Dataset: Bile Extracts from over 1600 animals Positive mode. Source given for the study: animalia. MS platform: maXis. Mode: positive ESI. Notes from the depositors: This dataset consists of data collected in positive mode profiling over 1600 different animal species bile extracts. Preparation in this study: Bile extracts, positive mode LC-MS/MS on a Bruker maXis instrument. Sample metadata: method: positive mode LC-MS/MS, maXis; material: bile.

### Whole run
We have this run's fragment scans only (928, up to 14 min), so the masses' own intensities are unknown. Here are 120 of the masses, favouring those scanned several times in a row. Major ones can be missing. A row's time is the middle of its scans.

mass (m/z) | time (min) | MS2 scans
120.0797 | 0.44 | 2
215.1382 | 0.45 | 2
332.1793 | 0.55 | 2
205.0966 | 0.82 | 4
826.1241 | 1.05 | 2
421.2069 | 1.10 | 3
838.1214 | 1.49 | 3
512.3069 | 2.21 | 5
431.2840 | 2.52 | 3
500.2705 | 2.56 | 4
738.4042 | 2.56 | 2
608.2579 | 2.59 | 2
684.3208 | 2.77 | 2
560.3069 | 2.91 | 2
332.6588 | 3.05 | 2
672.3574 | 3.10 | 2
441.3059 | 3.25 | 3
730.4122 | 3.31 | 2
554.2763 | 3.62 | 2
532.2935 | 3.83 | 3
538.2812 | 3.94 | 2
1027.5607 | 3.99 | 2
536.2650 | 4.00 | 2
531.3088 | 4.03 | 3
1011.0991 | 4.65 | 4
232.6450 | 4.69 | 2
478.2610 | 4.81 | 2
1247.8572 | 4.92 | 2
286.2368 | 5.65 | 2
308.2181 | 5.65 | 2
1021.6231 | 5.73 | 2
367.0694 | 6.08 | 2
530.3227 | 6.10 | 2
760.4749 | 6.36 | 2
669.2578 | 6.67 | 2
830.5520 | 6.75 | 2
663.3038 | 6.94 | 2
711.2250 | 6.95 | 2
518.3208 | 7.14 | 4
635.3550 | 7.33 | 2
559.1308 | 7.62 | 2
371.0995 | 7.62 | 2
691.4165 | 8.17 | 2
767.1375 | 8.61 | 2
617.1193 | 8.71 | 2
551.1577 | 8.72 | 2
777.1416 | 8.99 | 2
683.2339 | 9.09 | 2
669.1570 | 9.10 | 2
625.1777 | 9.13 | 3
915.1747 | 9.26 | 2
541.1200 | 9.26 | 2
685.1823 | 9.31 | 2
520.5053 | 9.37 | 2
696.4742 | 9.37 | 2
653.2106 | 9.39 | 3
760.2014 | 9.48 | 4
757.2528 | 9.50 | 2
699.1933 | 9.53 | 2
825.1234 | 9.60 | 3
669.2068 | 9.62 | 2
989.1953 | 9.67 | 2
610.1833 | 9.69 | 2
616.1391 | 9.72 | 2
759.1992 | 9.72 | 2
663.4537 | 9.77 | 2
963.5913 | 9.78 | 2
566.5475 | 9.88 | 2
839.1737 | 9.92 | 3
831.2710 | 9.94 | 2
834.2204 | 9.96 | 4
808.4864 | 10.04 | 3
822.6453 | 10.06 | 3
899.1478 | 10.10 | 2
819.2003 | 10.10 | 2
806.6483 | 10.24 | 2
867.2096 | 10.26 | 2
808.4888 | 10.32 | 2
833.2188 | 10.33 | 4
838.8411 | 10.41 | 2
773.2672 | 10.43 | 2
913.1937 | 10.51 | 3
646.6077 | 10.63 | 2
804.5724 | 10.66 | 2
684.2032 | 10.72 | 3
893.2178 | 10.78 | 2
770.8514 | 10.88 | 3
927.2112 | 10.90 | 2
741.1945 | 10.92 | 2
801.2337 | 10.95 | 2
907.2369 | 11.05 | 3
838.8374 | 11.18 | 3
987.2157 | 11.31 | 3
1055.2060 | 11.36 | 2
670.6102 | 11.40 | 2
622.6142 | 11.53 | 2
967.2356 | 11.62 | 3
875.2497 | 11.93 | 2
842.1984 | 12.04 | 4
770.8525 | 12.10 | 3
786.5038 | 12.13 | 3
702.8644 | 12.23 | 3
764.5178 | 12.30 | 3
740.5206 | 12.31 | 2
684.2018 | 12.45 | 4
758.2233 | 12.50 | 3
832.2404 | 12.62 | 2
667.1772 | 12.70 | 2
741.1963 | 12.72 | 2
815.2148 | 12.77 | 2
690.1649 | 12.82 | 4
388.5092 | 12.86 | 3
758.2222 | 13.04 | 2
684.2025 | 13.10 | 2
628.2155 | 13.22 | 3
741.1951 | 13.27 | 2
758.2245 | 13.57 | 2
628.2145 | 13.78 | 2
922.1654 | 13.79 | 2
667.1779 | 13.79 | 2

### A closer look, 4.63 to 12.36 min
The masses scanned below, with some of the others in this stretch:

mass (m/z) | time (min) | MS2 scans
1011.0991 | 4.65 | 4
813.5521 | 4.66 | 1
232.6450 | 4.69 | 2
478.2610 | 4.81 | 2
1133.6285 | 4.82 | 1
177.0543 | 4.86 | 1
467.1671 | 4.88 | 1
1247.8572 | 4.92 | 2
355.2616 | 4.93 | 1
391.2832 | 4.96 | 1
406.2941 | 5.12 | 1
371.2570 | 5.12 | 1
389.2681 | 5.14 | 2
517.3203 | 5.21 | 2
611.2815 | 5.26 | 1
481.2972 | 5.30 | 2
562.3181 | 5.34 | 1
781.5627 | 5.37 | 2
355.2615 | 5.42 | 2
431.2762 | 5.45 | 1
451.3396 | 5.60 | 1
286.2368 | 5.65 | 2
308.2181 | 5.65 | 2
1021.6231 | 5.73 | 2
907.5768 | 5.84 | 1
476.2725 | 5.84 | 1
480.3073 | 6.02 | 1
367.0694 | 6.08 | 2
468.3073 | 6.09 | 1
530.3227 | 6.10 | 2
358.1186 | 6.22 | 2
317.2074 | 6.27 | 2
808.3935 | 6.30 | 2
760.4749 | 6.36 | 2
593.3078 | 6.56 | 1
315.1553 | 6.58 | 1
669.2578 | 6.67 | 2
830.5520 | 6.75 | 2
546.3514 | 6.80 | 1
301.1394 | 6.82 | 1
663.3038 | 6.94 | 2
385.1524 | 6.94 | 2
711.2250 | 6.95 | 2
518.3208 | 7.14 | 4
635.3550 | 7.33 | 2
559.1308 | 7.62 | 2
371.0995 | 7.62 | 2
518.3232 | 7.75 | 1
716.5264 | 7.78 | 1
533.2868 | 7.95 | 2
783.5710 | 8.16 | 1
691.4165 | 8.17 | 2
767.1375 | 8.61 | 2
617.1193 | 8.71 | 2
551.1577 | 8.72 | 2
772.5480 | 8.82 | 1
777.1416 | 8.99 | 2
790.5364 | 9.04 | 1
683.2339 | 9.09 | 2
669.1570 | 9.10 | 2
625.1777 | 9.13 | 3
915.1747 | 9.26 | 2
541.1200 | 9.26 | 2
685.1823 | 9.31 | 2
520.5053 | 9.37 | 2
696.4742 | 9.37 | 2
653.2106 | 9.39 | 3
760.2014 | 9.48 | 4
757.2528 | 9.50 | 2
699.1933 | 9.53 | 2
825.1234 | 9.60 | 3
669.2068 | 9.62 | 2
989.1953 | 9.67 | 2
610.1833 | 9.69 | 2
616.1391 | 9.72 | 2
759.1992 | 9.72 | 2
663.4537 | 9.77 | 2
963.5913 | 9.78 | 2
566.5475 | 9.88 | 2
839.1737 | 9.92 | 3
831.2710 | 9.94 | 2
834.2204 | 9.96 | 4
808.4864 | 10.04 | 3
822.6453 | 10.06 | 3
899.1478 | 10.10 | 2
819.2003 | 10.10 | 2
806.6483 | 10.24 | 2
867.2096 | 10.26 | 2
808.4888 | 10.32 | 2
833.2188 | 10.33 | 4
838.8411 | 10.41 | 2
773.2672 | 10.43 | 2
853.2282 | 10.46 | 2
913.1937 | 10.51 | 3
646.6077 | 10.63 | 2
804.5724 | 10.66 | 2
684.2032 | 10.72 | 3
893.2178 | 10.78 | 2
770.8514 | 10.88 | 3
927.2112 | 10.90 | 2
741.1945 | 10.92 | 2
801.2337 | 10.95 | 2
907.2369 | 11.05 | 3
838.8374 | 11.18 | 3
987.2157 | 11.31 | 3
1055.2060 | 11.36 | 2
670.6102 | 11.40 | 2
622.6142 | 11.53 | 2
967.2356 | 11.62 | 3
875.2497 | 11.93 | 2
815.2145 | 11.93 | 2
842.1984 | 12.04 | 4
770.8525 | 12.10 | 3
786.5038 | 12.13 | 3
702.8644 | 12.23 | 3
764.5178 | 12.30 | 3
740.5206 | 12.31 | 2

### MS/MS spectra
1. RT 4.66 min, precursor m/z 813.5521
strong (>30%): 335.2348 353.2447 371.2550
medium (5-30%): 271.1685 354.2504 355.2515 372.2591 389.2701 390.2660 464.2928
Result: Composition C48H77O10+; not identified further. Confidence 1.00.
Peak assignments:
271.1685 C18H23O2+
335.2348 C24H31O+
353.2447 C24H33O2+
371.2550 C24H35O3+

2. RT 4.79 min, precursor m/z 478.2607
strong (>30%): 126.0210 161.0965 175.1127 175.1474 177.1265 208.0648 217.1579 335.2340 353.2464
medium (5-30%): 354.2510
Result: Likely formula C26H39NO5S ([M+H]+, ion C26H40NO5S+). Confidence 0.90. Likely class: Steroids and steroid derivatives.
Possible structures (probability):
0.17 CC(CCC(=O)NCCS(=O)(=O)O)C1CCC2C3C=CC4=CC(=O)CCC4(C)C3CCC12C as [M+H]+ (in silico)
0.06 CC(CCC(=O)NCCS(=O)(=O)O)C1CCC2C3C(O)CC4=CC(=O)CCC4(C)C3CCC12C as [M+H-H2O]+
0.77 not listed
Peak assignments:
126.0210 C2H8NO3S+
175.1474 C13H19+
177.1265 C12H17O+
217.1579 C15H21O+
335.2340 C24H31O+
353.2464 C24H33O2+

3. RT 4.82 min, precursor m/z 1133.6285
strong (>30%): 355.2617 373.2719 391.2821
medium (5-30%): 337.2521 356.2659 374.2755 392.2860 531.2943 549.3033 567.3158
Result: Likely formula C29H49NO7S ([2M+Na]+, ion C58H98N2NaO14S2+). Confidence 0.83. Likely class: Steroids and steroid derivatives. Another ion of the same compound would help confirm this.
Peak assignments:
373.2719 C24H37O3+

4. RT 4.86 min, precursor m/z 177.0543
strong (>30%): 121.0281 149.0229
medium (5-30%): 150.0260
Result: Composition C10H9O3+; not identified further. Confidence 0.99. Likely class: Benzene and substituted derivatives.
Peak assignments:
121.0281 C7H5O2+ loss of C3H4O
149.0229 C8H5O3+ loss of C2H4

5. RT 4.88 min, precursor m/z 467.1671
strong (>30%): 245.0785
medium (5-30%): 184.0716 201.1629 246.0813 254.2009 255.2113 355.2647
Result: Tentative composition C24H28NaO8+. Confidence 0.51.
Peak assignments:
201.1629 C15H21+

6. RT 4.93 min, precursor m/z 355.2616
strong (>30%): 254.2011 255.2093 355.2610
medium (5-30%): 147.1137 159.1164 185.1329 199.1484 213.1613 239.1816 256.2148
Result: Composition C24H35O2+; not identified further. May be an in-source fragment. Confidence 1.00.
Peak assignments:
159.1164 C12H15+
213.1613 C16H21+
254.2011 C19H26+•
255.2093 C19H27+
355.2610 C24H35O2+ precursor

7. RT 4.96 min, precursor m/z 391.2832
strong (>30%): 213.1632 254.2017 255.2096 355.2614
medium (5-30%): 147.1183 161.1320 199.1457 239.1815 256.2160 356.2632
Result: [M+H-H2O]+ of C24H40O5; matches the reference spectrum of CC(CCC(=O)O)C1C(O)CC2C3C(O)CC4CC(O)CCC4(C)C3CCC21C.
Peak assignments:
161.1320 C12H17+
213.1632 C16H21+
254.2017 C19H26+•
255.2096 C19H27+
256.2160 C19H28+•
355.2614 C24H35O2+ loss of 2 H2O

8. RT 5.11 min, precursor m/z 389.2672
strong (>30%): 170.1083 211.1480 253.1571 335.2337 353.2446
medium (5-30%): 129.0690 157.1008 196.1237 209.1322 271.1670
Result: Composition C24H37O4+; not identified further. Confidence 1.00. Likely class: Steroids and steroid derivatives.
Peak assignments:
129.0690 C10H9+
157.1008 C12H13+
170.1083 C13H14+•
196.1237 C15H16+•
209.1322 C16H17+
211.1480 C16H19+
271.1670 C18H23O2+
335.2337 C24H31O+ loss of 3 H2O
353.2446 C24H33O2+ loss of 2 H2O

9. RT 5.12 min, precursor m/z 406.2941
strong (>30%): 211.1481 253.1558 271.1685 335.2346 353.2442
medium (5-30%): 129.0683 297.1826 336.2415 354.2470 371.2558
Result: Tentative composition C24H40NO4+. Confidence 0.53.
Possible structures for C24H36O4 [M+NH4]+ (probability):
0.14 3alpha,12alpha-Dihydroxy-5beta-chola-7,14-dien-24-oic Acid, CC(CCC(=O)O)C1CC=C2C3=CCC4CC(O)CCC4(C)C3CC(O)C21C
0.86 not listed
Peak assignments:
129.0683 C10H9+
211.1481 C16H19+
335.2346 C24H31O+
336.2415 C24H32O+•
353.2442 C24H33O2+ loss of 2 H2O + NH3
371.2558 C24H35O3+ loss of H2O + NH3

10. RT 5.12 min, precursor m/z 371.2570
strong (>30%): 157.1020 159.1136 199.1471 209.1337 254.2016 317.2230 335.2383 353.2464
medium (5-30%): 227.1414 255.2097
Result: Composition C24H35O3+; not identified further. Another ion of the same compound would help confirm this.

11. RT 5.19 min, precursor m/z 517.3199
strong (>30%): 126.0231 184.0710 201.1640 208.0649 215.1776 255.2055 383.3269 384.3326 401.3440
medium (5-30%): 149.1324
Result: Low-mass fragments fit 149.1324 C11H17+.

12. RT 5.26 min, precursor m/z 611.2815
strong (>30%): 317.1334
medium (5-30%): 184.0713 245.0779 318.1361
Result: Tentative composition C32H44NaO10+. Confidence 0.81.
Peak assignments:
245.0779 C12H14NaO4+
317.1334 C16H22NaO5+

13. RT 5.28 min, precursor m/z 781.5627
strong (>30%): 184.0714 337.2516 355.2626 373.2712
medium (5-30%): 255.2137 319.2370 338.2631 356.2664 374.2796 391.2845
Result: C24H38O4, [2M+H]+: CC(CCC(=O)O)C1CCC2C3CC(=O)C4CC(O)CCC4(C)C3CCC12C or an isomer (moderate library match). Could also be 12-Ketolithocholic acid (CC(CCC(=O)O)C1CCC2C3CCC4CC(O)CCC4(C)C3CC(=O)C12C). Class: Lipids and lipid-like molecules > Steroids and steroid derivatives.
Peak assignments:
337.2516 C24H33O+
355.2626 C24H35O2+
373.2712 C24H37O3+
374.2796 C24H38O3+•
391.2845 C24H39O4+

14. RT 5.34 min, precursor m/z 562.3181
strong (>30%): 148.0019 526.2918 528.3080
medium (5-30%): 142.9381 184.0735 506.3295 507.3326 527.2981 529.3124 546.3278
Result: Tentative composition C29H49NNaO6S+. A better scan would help confirm this. Confidence 0.72.

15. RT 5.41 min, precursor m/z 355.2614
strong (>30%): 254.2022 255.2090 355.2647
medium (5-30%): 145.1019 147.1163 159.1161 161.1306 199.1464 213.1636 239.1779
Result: Elutes with scan 13, and the two masses fit one molecule, C24H38O4, as [2M+H]+ there and [M+H-2H2O]+ here. That would make the ion C24H35O2+.
Peak assignments:
147.1163 C11H15+
159.1161 C12H15+
161.1306 C12H17+
199.1464 C15H19+
213.1636 C16H21+
239.1779 C18H23+
254.2022 C19H26+•
255.2090 C19H27+
355.2647 C24H35O2+ precursor

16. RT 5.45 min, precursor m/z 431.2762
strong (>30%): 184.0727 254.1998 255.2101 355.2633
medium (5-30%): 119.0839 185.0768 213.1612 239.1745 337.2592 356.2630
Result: Candidate ion formulas, none certain: C24H40NaO5+, score 0.38.

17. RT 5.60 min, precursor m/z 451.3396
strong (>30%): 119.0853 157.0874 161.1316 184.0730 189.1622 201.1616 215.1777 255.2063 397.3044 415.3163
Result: Level 4: C27H46O5 | [M+H]+.
Peak assignments:
119.0853 C9H11+
161.1316 C12H17+
189.1622 C14H21+
201.1616 C15H21+
215.1777 C16H23+
415.3163 C27H43O3+ loss of 2 H2O

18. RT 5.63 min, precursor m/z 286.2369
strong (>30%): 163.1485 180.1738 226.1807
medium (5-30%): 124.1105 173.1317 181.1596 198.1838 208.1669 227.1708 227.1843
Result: No confident match or formula.

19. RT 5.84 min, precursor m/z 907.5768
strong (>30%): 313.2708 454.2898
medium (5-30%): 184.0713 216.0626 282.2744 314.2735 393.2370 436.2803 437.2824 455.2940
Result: Composition C42H89N2O14P2+; not identified further. Confidence 1.00.
Peak assignments:
184.0713 C5H15NO4P+
216.0626 C5H15NO6P+
313.2708 C19H37O3+

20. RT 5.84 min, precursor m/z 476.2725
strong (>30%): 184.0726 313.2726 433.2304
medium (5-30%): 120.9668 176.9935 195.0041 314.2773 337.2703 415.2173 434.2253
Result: A weak lead: LPE 16:0, C21H44NO7P, [M+Na]+. Confidence 0.66.
Peak assignments:
313.2726 C19H37O3+
337.2703 C19H38NaO3+
415.2173 C19H37NaO6P+ loss of C2H7NO
433.2304 C19H39NaO7P+ loss of C2H5N
434.2253 C18H38NNaO7P+ loss of C3H6

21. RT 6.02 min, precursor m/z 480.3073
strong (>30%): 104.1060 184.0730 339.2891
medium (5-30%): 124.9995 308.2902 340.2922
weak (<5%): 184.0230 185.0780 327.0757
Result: Composition C23H47NO7P+; not identified further. Confidence 1.00. Likely class: Glycerophospholipids.
Peak assignments:
104.1060 C5H14NO+
124.9995 C2H6O4P+
184.0730 C5H15NO4P+
339.2891 C21H39O3+

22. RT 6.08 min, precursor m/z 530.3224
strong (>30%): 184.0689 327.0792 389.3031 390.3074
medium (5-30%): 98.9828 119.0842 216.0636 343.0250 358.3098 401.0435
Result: Composition C27H49NO7P+; not identified further. Confidence 0.98. Likely class: Glycerophospholipids.
Peak assignments:
98.9828 H4O4P+
119.0842 C9H11+
216.0636 C12H10NO3+
358.3098 C24H40NO+
389.3031 C25H41O3+

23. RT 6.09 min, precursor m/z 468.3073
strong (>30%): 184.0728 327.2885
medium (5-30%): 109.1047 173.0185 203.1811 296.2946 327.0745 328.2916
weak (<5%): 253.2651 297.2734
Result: Composition C22H47NO7P+; not identified further. Confidence 0.99. Likely class: Glycerophospholipids.
Peak assignments:
184.0728 C5H15NO4P+
296.2946 C19H38NO+
327.2885 C20H39O3+

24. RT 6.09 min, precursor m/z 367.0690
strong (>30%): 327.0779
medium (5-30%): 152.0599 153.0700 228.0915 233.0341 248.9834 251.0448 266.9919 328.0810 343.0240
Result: Reads as metal adduct ion. Confidence 0.56.

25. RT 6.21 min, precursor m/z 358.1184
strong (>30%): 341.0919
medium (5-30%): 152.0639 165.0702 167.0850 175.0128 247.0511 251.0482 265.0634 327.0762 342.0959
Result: Mass differences fit NH3 to 341.0919. Candidate ion formulas, none certain: C18H17FN3O4+, score 0.71; C16H21N3NaO3S+, score 0.11. If right, neutral C18H16FN3O4, [M+H]+. If C18H17FN3O4+: peaks explained: 341.0919 C18H14FN2O4+, 327.0762 C17H12FN2O4+, 251.0482 C16H8FO2+, 247.0511 C12H8FN2O3+, 165.0702 C10H10FO+.

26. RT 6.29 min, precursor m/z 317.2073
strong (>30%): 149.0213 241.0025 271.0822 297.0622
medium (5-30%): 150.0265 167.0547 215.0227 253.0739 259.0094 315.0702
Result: Tentative composition C18H30NaO3+. Another ion of the same compound would help confirm this. Some main peaks are unassigned, so the spectrum may be mixed.

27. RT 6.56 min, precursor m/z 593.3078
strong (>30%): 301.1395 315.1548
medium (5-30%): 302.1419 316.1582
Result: Candidate ion formulas, none certain: C28H50O11P+, score 0.12.

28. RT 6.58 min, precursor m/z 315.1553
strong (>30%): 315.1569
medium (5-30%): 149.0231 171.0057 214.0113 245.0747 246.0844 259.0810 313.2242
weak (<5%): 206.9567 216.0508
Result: Tentative composition C17H24NaO4+.

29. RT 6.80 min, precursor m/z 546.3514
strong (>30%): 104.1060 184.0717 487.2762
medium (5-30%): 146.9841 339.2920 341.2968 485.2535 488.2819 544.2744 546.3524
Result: Composition C26H54NNaO7P+; not identified further. Confidence 0.98. Likely class: Glycerophospholipids.
Peak assignments:
104.1060 C5H14NO+
146.9841 C4H4O4P+
487.2762 C23H45NaO7P+ loss of C3H9N

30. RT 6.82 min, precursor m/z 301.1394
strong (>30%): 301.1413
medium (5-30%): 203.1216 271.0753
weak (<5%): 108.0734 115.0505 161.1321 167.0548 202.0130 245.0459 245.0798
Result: Tentative composition C16H22NaO4+.

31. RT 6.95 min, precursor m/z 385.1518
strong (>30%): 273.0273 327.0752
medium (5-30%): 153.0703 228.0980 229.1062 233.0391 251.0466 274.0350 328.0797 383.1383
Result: Tentatively 2-Ethylhexyl diphenyl phosphate, CCCCC(CC)COP(=O)(Oc1ccccc1)Oc1ccccc1 (C20H27O4P, [M+Na]+). A better scan would help confirm this. Confidence 0.51.
Possible structures for C20H27O4P [M+Na]+ (probability):
0.51 2-Ethylhexyl diphenyl phosphate, CCCCC(CC)COP(=O)(Oc1ccccc1)Oc1ccccc1
0.49 not listed
Peak assignments:
251.0466 C12H12O4P+
273.0273 C12H11NaO4P+
327.0752 C16H17NaO4P+ loss of C4H10

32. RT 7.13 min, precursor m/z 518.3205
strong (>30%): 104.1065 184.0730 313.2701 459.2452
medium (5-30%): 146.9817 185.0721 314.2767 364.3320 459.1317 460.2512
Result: Composition C24H50NNaO7P+; not identified further. Confidence 1.00. Likely class: Glycerophospholipids.
Peak assignments:
104.1065 C5H14NO+
146.9817 C2H5NaO4P+
313.2701 C19H37O3+
459.2452 C21H41NaO7P+ loss of C3H9N

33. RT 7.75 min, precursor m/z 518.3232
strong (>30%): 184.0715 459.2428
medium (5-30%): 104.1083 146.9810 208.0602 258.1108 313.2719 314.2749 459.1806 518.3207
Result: Composition C24H50NNaO7P+; not identified further. Confidence 0.97. Likely class: Glycerophospholipids.
Peak assignments:
146.9810 C2H5NaO4P+
313.2719 C19H37O3+
459.2428 C21H41NaO7P+ loss of C3H9N
518.3207 C24H50NNaO7P+ precursor

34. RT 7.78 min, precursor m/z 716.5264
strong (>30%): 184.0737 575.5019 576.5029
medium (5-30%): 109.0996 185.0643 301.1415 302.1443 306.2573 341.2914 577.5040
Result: Composition C39H75NO8P+; not identified further. Confidence 1.00. Likely class: Glycerophospholipids.
Peak assignments:
109.0996 C8H13+
301.1415 C18H21O4+
575.5019 C37H67O4+

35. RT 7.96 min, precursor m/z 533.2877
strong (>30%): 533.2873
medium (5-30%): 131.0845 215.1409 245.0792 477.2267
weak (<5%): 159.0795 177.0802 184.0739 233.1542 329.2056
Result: Low-mass fragments fit 131.0845 C10H11+.

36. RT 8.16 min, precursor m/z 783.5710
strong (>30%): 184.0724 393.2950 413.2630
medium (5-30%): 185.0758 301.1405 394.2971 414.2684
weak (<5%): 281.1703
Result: A weak lead: PC 36:4, C44H80NO8P, [M+H]+. The selected precursor is its M+1 isotope peak. Confidence 0.60.

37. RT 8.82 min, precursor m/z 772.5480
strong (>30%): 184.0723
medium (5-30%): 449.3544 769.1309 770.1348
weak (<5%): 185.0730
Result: [M+H]+ of PC 34:3;O, C42H78NO9P. Confidence 0.98.
Peak assignments:
184.0723 C5H15NO4P+

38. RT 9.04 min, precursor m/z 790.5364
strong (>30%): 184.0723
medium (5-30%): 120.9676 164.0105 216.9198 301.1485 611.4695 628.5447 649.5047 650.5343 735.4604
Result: Composition C45H77NO8P+; not identified further. Confidence 0.98. Likely class: Glycerophospholipids.
Peak assignments:
120.9676 C2H2O4P+
164.0105 C4H7NO4P+
184.0723 C5H15NO4P+

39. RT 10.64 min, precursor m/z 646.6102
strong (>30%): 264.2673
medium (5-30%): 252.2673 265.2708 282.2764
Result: [M+H]+ of Cer 18:1;O2/24:2, C42H79NO3 (rule-based lipid annotation).
Peak assignments:
252.2673 C17H34N+
264.2673 C18H34N+
282.2764 C18H36NO+

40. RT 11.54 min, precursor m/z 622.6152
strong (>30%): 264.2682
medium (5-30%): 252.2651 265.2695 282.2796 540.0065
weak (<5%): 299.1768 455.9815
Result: ceramide; Cer 18:1;O2/22:0; C40H79NO3; [M+H]+. Double-bond positions are not determined.
Peak assignments:
264.2682 C18H34N+

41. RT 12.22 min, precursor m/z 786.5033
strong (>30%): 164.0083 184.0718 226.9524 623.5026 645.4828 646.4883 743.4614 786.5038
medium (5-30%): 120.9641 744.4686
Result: Composition C43H74NNaO8P+; not identified further. Confidence 0.98. Likely class: Glycerophospholipids.
Peak assignments:
164.0083 C2H8NNaO4P+
623.5026 C41H67O4+
743.4614 C41H69NaO8P+ loss of C2H5N
744.4686 C41H70NaO8P+•
786.5038 C43H74NNaO8P+ precursor

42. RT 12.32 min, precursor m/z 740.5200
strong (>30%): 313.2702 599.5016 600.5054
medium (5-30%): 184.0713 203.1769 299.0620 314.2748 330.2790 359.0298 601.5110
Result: Composition C41H75NO8P+; not identified further. Confidence 1.00. Likely class: Glycerophospholipids.
Peak assignments:
184.0713 C5H15NO4P+
313.2702 C19H37O3+
330.2790 C22H36NO+
599.5016 C39H67O4+
600.5054 C35H71NO4P+

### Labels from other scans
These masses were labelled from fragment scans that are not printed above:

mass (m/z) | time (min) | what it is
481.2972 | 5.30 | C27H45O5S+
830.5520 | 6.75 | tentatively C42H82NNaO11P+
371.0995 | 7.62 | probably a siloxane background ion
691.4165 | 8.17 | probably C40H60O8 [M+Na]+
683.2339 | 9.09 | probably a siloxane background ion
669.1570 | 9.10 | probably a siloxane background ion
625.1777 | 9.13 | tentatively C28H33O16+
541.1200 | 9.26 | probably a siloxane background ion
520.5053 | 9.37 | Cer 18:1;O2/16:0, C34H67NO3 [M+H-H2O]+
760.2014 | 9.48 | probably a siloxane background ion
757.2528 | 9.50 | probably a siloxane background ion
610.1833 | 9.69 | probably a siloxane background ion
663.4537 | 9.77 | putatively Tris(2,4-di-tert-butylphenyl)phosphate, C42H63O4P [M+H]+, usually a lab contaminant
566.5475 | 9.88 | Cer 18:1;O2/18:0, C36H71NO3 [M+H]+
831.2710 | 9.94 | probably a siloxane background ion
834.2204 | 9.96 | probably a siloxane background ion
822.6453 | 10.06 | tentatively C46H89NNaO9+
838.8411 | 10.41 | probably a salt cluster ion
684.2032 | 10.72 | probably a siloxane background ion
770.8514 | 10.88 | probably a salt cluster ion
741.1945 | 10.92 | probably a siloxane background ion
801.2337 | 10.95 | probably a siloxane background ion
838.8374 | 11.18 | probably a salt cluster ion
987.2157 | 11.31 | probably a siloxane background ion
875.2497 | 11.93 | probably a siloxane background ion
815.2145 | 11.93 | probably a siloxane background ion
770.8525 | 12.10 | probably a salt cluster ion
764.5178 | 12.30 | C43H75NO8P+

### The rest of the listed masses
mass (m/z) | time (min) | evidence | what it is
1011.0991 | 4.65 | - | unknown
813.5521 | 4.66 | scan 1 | C48H77O10+
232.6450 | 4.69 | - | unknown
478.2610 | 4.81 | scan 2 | probably C26H39NO5S [M+H]+
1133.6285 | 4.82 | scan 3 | probably C29H49NO7S [2M+Na]+
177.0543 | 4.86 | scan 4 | C10H9O3+
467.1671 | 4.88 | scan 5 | tentatively C24H28NaO8+
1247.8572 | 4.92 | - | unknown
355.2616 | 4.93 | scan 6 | C24H35O2+
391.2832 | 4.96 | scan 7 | putatively CC(CCC(=O)O)C1C(O)CC2C3C(O)CC4CC(O)CCC4(C)C3CCC21C, C24H40O5 [M+H-H2O]+
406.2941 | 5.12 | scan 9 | tentatively C24H40NO4+
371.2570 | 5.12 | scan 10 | probably C24H35O3+
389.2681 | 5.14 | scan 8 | C24H37O4+
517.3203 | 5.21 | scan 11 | unknown
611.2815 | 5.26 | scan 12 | tentatively C32H44NaO10+
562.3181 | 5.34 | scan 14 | tentatively C29H49NNaO6S+
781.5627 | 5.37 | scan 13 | tentatively CC(CCC(=O)O)C1CCC2C3CC(=O)C4CC(O)CCC4(C)C3CCC12C or an isomer, C24H38O4 [2M+H]+
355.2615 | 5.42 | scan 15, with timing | probably [M+H-2H2O]+ of the molecule that gives 781.5627 (C24H38O4)
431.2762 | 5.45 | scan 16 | unknown
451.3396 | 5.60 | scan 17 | probably C27H46O5 [M+H]+
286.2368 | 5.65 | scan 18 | unknown
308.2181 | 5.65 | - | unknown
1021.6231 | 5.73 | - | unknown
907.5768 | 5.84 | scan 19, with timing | probably [2M+H]+ of the molecule that gives 476.2725 (tentatively LPE 16:0)
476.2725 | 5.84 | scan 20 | tentatively LPE 16:0, C21H44NO7P [M+Na]+
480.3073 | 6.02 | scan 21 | C23H47NO7P+
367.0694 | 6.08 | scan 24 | probably a metal adduct ion
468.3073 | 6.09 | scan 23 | C22H47NO7P+
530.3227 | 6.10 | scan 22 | C27H49NO7P+
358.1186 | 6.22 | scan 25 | unknown
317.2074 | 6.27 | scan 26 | tentatively C18H30NaO3+ (the spectrum may be mixed)
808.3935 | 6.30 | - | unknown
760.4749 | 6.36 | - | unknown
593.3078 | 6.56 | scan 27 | unknown
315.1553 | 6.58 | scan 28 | tentatively C17H24NaO4+
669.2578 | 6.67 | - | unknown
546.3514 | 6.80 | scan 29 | C26H54NNaO7P+
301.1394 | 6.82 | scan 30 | tentatively C16H22NaO4+
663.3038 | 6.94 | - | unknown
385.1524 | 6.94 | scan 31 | tentatively 2-Ethylhexyl diphenyl phosphate, C20H27O4P [M+Na]+, usually a lab contaminant
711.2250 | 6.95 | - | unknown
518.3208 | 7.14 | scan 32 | C24H50NNaO7P+
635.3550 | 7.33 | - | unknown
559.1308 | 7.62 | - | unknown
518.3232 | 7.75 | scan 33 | C24H50NNaO7P+
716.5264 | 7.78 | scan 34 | C39H75NO8P+
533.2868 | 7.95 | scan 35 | unknown
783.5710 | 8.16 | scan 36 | perhaps an isotope peak of C44H81NO8P+
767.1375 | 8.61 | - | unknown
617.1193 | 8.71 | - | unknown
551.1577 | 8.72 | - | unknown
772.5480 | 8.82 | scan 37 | PC 34:3;O, C42H78NO9P [M+H]+
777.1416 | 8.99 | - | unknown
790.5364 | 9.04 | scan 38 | C45H77NO8P+
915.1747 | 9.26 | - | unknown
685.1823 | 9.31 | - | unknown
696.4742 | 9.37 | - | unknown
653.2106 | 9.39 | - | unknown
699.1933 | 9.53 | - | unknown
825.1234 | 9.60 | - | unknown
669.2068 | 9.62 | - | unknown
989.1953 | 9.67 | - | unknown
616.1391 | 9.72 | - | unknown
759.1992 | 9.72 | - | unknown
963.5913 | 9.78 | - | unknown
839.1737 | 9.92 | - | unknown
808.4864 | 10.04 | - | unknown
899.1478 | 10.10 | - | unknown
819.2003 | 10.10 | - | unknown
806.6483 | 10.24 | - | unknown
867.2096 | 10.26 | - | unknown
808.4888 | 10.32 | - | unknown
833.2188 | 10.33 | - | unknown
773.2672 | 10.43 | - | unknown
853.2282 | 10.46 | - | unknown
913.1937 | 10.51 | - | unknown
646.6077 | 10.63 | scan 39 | Cer 18:1;O2/24:2, C42H79NO3 [M+H]+
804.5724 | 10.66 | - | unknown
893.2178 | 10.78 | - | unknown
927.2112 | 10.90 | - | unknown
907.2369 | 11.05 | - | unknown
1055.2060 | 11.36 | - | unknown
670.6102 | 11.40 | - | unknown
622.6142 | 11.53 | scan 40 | Cer 18:1;O2/22:0, C40H79NO3 [M+H]+
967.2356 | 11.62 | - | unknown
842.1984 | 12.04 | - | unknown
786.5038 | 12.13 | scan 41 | C43H74NNaO8P+
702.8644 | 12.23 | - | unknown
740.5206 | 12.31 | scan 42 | C41H75NO8P+

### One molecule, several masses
- At 5.37 min, 2 masses probably come from one molecule, tentatively CC(CCC(=O)O)C1CCC2C3CC(=O)C4CC(O)CCC4(C)C3CCC12C or an isomer (C24H38O4): 781.5627 [2M+H]+ and 355.2615 [M+H-2H2O]+.
- At 5.84 min, 2 masses probably come from one molecule, tentatively LPE 16:0 (C21H44NO7P): 476.2725 [M+Na]+ and 907.5768 [2M+H]+.